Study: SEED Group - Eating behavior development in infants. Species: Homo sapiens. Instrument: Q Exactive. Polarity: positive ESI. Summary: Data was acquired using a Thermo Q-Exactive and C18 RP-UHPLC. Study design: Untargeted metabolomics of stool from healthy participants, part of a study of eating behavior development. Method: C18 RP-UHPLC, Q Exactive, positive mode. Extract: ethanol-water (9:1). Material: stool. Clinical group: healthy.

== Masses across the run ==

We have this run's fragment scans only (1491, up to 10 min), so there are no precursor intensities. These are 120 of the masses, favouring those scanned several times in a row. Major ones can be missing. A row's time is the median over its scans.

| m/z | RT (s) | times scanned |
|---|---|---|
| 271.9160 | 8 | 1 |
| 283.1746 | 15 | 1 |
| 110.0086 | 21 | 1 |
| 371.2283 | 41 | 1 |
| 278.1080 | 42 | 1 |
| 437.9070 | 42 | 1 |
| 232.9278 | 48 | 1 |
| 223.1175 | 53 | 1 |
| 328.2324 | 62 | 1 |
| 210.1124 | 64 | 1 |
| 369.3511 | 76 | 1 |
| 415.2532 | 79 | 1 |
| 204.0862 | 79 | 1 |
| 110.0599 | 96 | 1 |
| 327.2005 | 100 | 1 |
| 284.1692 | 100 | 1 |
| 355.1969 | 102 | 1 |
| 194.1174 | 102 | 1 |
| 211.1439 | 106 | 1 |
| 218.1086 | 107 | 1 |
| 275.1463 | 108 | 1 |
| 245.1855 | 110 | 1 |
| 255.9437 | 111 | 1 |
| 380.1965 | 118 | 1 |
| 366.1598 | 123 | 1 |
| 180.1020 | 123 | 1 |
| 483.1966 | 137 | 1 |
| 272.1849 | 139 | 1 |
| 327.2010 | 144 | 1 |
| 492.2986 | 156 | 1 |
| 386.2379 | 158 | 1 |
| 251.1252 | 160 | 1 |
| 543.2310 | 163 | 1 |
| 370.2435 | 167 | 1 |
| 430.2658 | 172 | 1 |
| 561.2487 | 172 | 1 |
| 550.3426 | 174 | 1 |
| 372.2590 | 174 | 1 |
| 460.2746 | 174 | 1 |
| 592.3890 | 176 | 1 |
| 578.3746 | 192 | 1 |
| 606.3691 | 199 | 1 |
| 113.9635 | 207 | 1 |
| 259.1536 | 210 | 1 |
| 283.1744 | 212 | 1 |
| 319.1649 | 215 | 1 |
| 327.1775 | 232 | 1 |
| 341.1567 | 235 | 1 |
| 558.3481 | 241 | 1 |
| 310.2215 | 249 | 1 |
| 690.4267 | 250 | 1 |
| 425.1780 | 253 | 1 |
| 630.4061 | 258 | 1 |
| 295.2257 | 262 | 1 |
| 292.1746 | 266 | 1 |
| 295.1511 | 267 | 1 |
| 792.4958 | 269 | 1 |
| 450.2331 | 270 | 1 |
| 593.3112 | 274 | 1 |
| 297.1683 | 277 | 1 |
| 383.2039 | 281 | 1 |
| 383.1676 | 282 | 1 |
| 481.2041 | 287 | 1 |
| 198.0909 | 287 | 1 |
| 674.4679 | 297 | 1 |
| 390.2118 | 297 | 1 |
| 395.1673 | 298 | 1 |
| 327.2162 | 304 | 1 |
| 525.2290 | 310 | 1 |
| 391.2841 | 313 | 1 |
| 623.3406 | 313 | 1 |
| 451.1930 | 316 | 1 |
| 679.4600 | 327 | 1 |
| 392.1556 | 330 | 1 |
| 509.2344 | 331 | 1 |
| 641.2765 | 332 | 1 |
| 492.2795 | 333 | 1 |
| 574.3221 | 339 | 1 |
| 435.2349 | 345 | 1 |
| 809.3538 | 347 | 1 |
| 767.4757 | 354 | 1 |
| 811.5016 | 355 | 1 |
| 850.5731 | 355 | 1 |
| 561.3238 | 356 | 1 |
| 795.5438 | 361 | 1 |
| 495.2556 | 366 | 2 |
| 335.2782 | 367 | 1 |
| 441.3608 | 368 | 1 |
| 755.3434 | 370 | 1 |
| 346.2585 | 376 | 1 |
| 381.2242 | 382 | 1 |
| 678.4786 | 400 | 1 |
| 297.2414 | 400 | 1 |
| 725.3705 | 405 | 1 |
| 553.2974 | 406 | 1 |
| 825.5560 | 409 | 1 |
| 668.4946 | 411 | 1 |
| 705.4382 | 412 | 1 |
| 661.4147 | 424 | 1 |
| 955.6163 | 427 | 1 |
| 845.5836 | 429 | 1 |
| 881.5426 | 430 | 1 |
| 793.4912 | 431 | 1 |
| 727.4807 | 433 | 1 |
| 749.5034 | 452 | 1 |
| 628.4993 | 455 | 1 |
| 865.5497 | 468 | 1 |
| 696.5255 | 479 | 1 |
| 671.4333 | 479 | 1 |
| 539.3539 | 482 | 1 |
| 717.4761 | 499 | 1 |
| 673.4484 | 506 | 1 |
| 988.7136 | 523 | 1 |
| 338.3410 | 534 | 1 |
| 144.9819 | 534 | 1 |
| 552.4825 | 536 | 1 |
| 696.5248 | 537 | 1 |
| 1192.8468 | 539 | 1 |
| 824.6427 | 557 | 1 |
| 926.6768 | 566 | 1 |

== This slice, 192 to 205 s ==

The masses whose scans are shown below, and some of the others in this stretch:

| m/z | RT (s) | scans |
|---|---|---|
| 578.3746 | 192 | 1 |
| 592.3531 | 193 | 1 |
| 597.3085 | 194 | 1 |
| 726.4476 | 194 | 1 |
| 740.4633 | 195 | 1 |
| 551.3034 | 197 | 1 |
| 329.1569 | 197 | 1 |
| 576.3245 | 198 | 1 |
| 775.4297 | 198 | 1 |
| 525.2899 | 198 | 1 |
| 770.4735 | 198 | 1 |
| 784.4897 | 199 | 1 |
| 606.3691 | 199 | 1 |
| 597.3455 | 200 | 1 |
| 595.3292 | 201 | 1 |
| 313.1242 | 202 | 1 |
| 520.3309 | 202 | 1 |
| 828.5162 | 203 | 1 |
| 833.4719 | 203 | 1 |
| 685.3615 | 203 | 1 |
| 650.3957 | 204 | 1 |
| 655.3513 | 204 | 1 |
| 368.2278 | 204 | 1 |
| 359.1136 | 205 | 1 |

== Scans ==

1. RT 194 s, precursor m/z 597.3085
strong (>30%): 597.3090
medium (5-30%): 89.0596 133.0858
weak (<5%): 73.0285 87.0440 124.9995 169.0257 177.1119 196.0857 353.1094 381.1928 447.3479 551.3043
Likely formula C25H50O14 ([M+Na]+, ion C25H50NaO14+). Class: Carboxylic acids and derivatives. This ion alone may not settle the call.
Peak formulas, by exact mass:
73.0285 C3H5O2+
87.0440 C4H7O2+
89.0596 C4H9O2+
177.1119 C8H17O4+
551.3043 C24H48NaO12+ loss of CH2O2
597.3090 C25H50NaO14+ precursor

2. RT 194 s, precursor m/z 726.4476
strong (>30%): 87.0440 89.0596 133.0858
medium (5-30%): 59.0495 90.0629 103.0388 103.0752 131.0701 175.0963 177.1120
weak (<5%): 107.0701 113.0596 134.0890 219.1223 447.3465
Likely formula C31H64O17 ([M+NH4]+, ion C31H68NO17+).
Peak formulas, by exact mass:
59.0495 C3H7O+
87.0440 C4H7O2+
89.0596 C4H9O2+
103.0388 C4H7O3+
103.0752 C5H11O2+
131.0701 C6H11O3+
175.0963 C8H15O4+
177.1120 C8H17O4+

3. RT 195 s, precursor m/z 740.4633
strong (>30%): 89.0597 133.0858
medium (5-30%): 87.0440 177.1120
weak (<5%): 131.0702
[M+NH4]+ of C32H66O17, probably HO-PEG16-OH, OCCOCCOCCOCCOCCOCCOCCOCCOCCOCCOCCOCCOCCOCCOCCOCCO. Class: Organooxygen compounds.
Possible structures for C32H66O17 [M+NH4]+ (probability):
HO-PEG16-OH, OCCOCCOCCOCCOCCOCCOCCOCCOCCOCCOCCOCCOCCOCCOCCOCCO: 84%
something else: 16%
Peak formulas, by exact mass:
87.0440 C4H7O2+
89.0597 C4H9O2+ (*CCOCCO)
131.0702 C6H11O3+
177.1120 C8H17O4+ (*CCOCCOCCOCCO)

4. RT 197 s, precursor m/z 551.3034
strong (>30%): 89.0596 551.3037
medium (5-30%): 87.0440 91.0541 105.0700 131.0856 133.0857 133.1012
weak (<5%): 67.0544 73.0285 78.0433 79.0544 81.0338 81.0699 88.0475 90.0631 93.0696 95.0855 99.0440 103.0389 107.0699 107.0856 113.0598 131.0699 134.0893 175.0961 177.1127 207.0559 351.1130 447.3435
Tentative composition C24H48NaO12+. This ion alone may not settle the call.
Peak formulas, by exact mass:
67.0544 C5H7+
73.0285 C3H5O2+
79.0544 C6H7+
81.0699 C6H9+
87.0440 C4H7O2+
89.0596 C4H9O2+
91.0541 C7H7+
103.0389 C4H7O3+
105.0700 C8H9+
107.0856 C8H11+
113.0598 C6H9O2+
131.0699 C6H11O3+
131.0856 C10H11+
175.0961 C8H15O4+
177.1127 C8H17O4+
551.3037 C24H48NaO12+ precursor

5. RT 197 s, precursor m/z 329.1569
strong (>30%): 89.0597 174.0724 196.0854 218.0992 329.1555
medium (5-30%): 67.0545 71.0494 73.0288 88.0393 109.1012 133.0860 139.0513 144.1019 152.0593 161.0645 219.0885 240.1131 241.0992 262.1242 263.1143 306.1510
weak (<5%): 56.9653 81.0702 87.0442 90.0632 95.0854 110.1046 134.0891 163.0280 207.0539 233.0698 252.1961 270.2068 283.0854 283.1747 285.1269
Tentative composition C14H26NaO7+. This spectrum alone may not be enough to confirm it.
Peak formulas, by exact mass:
67.0545 C5H7+
71.0494 C4H7O+
73.0288 C3H5O2+
81.0702 C6H9+
87.0442 C4H7O2+
89.0597 C4H9O2+
95.0854 C7H11+
109.1012 C8H13+
329.1555 C14H26NaO7+ precursor

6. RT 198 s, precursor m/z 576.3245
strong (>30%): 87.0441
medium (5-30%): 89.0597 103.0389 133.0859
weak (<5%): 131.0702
[M+NH4]+ of C24H46O14; best candidate, uncertain: CC(=O)OCCOCCOCCOCCOCCOCCOCCOCCOCCOCCOCC(=O)O. Class: Carboxylic acids and derivatives.
Possible structures for C24H46O14 [M+NH4]+ (probability):
CC(=O)OCCOCCOCCOCCOCCOCCOCCOCCOCCOCCOCC(=O)O: 52%
O=CCOCCOCCOCCOCCOCCOCCOCCOCCOCCOCCOCC(=O)O: 6%
something else: 42%
Peak formulas, by exact mass:
87.0441 C4H7O2+
89.0597 C4H9O2+
103.0389 C4H7O3+
131.0702 C6H11O3+

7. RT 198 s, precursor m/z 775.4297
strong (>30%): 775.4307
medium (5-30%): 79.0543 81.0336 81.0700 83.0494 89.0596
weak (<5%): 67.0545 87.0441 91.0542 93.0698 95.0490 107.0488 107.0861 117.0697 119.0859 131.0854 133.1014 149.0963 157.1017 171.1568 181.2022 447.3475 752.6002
By mass alone: 157.1017 C12H13+, 149.0963 C10H13O+, 131.0854 C10H11+, 119.0859 C9H11+, 117.0697 C9H9+, 107.0861 C8H11+, 93.0698 C7H9+, 91.0542 C7H7+, 89.0596 C4H9O2+, 87.0441 C4H7O2+, 83.0494 C5H7O+, 81.0700 C6H9+, 81.0336 C5H5O+, 79.0543 C6H7+, 67.0545 C5H7+. No confident formula. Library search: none.

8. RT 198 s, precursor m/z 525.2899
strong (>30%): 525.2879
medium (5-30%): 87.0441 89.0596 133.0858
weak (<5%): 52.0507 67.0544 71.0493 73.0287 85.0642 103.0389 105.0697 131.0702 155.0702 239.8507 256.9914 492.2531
Likely formula C24H44O12 ([M+H]+, ion C24H45O12+).
Peak formulas, by exact mass:
67.0544 C5H7+
71.0493 C4H7O+
73.0287 C3H5O2+
85.0642 C5H9O+
87.0441 C4H7O2+
89.0596 C4H9O2+
103.0389 C4H7O3+
105.0697 C8H9+
131.0702 C6H11O3+
155.0702 C8H11O3+
525.2879 C24H45O12+ precursor

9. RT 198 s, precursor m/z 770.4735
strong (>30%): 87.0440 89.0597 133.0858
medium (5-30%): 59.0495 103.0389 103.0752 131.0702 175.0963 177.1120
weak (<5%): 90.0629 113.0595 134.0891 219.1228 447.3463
Tentative composition C33H72NO18+.
Peak formulas, by exact mass:
59.0495 C3H7O+
87.0440 C4H7O2+
89.0597 C4H9O2+
103.0389 C4H7O3+
103.0752 C5H11O2+
131.0702 C6H11O3+
175.0963 C8H15O4+
177.1120 C8H17O4+
219.1228 C10H19O5+

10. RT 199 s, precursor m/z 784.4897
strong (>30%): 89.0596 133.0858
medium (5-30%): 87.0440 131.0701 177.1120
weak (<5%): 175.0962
[M+NH4]+ of C34H70O18, probably HO-PEG17-OH, OCCOCCOCCOCCOCCOCCOCCOCCOCCOCCOCCOCCOCCOCCOCCOCCOCCO. Class: Organooxygen compounds.
Possible structures for C34H70O18 [M+NH4]+ (probability):
HO-PEG17-OH, OCCOCCOCCOCCOCCOCCOCCOCCOCCOCCOCCOCCOCCOCCOCCOCCOCCO: 87%
something else: 13%
Peak formulas, by exact mass:
87.0440 C4H7O2+
89.0596 C4H9O2+ (*CCOCCO)
131.0701 C6H11O3+
177.1120 C8H17O4+ (*CCOCCOCCOCCO)

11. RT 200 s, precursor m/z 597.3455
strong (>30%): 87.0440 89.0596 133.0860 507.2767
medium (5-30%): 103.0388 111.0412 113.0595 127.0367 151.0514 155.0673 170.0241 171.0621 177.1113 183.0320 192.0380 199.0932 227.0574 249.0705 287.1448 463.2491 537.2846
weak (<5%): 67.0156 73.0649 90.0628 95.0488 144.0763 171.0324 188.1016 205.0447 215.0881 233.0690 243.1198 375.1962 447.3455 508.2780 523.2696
By mass alone: 103.0388 C4H7O3+, 89.0596 C4H9O2+, 87.0440 C4H7O2+. No confident formula. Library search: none.

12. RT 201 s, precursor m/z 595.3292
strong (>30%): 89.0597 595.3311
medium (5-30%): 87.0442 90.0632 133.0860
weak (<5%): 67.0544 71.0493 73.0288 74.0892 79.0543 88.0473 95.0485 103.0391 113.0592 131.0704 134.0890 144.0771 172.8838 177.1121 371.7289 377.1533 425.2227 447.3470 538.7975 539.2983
Likely formula C26H52O13 ([M+Na]+, ion C26H52NaO13+). This ion alone may not settle the call.
Peak formulas, by exact mass:
71.0493 C4H7O+
73.0288 C3H5O2+
79.0543 C6H7+
87.0442 C4H7O2+
89.0597 C4H9O2+
113.0592 C6H9O2+
177.1121 C8H17O4+
595.3311 C26H52NaO13+ precursor

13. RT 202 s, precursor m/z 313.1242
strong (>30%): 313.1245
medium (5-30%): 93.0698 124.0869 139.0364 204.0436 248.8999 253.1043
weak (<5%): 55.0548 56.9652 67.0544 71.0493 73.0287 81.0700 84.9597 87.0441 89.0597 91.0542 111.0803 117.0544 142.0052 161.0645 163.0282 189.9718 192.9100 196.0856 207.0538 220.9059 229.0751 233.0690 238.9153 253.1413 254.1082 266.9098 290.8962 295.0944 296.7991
Precursor loses C2H4O2 to 253.1043. By mass alone: 117.0544 C5H9O3+, 93.0698 C7H9+, 91.0542 C7H7+, 89.0597 C4H9O2+, 87.0441 C4H7O2+, 81.0700 C6H9+, 71.0493 C4H7O+, 67.0544 C5H7+, 55.0548 C4H7+. No confident formula. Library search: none.

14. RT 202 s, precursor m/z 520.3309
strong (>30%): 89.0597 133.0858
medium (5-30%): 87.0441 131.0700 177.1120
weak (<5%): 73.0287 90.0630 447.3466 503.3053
[M+NH4]+ of undecaethylene glycol (C22H46O12); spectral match. OCCOCCOCCOCCOCCOCCOCCOCCOCCOCCOCCO. Belongs to Organooxygen compounds.
Peak formulas, by exact mass:
87.0441 C4H7O2+
89.0597 C4H9O2+ (*CCOCCO)
131.0700 C6H11O3+
177.1120 C8H17O4+ (*CCOCCOCCOCCO)
503.3053 C22H47O12+ loss of NH3

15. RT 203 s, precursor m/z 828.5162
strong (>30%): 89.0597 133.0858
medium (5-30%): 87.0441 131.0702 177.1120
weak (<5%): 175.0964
[M+NH4]+ of C36H74O19, probably OCCOCCOCCOCCOCCOCCOCCOCCOCCOCCOCCOCCOCCOCCOCCOCCOCCOCCO.
Possible structures for C36H74O19 [M+NH4]+ (probability):
OCCOCCOCCOCCOCCOCCOCCOCCOCCOCCOCCOCCOCCOCCOCCOCCOCCOCCO: 70%
something else: 30%
Peak formulas, by exact mass:
87.0441 C4H7O2+
89.0597 C4H9O2+ (*CCOCCO)
131.0702 C6H11O3+
177.1120 C8H17O4+ (*CCOCCOCCOCCO)

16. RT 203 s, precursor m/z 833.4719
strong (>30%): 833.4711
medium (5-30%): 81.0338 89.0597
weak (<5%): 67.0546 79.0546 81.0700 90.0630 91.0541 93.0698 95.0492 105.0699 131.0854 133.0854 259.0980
Comes out with scan 15, and the two masses fit one molecule, C36H74O19, as [M+NH4]+ there and [M+Na]+ here. [M+Na]+ of C36H74O19; best candidate, uncertain: OCCOCCOCCOCCOCCOCCOCCOCCOCCOCCOCCOCCOCCOCCOCCOCCOCCOCCO. Class: Organooxygen compounds. This ion alone may not settle the call.
Peak formulas, by exact mass:
67.0546 C5H7+
79.0546 C6H7+
81.0338 C5H5O+
81.0700 C6H9+
89.0597 C4H9O2+
91.0541 C7H7+
93.0698 C7H9+
95.0492 C6H7O+
105.0699 C8H9+
131.0854 C10H11+
833.4711 C36H74NaO19+ precursor

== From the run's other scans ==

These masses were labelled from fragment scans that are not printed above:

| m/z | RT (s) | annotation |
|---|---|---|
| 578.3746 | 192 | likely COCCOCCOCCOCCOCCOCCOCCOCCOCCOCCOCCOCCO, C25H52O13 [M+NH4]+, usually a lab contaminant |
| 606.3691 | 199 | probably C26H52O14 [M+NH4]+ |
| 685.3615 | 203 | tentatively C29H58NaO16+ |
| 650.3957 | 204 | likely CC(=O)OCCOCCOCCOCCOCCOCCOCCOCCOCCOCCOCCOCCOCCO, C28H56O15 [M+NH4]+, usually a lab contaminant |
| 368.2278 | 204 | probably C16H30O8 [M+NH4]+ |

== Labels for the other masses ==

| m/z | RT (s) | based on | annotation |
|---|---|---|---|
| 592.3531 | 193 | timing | probably [M+NH4]+ of the molecule that gives 597.3085 (C25H50O14) |
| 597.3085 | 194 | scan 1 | probably C25H50O14 [M+Na]+ |
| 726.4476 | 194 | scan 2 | probably C31H64O17 [M+NH4]+, in a PEG-type series, so probably a contaminant |
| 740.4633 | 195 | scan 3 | likely HO-PEG16-OH, C32H66O17 [M+NH4]+, usually a lab contaminant |
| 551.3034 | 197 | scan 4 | tentatively C24H48NaO12+ |
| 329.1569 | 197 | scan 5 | tentatively C14H26NaO7+ |
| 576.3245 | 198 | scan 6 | tentatively CC(=O)OCCOCCOCCOCCOCCOCCOCCOCCOCCOCCOCC(=O)O, C24H46O14 [M+NH4]+, usually a lab contaminant |
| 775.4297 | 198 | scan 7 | no label |
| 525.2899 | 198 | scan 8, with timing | probably C24H44O12 [M+H]+, though it may just be [M+Na]+ of the molecule that gives 520.3309 (putatively undecaethylene glycol), usually a lab contaminant |
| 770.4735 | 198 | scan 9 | tentatively C33H72NO18+, in a PEG-type series, so probably a contaminant |
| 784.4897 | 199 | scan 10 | likely HO-PEG17-OH, C34H70O18 [M+NH4]+, usually a lab contaminant |
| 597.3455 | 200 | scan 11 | no label |
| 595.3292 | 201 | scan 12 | probably C26H52O13 [M+Na]+ |
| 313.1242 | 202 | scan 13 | no label |
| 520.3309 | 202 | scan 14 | putatively undecaethylene glycol, C22H46O12 [M+NH4]+, usually a lab contaminant |
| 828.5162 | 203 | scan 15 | likely OCCOCCOCCOCCOCCOCCOCCOCCOCCOCCOCCOCCOCCOCCOCCOCCOCCOCCO, C36H74O19 [M+NH4]+, usually a lab contaminant |
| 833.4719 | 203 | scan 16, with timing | probably [M+Na]+ of the molecule that gives 828.5162 (C36H74O19), usually a lab contaminant |
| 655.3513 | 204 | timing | probably [M+Na]+ of the molecule that gives 650.3957 (C28H56O15), usually a lab contaminant |
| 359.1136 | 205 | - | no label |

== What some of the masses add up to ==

- At 194 s, 2 masses probably come from one molecule, C25H50O14: 597.3085 [M+Na]+ and 592.3531 [M+NH4]+.
- At 203 s, 2 masses probably come from one molecule, likely OCCOCCOCCOCCOCCOCCOCCOCCOCCOCCOCCOCCOCCOCCOCCOCCOCCOCCO (C36H74O19), usually a lab contaminant: 828.5162 [M+NH4]+ and 833.4719 [M+Na]+.
- At 204 s, 2 masses probably come from one molecule, likely CC(=O)OCCOCCOCCOCCOCCOCCOCCOCCOCCOCCOCCOCCOCCO (C28H56O15), usually a lab contaminant: 650.3957 [M+NH4]+ and 655.3513 [M+Na]+.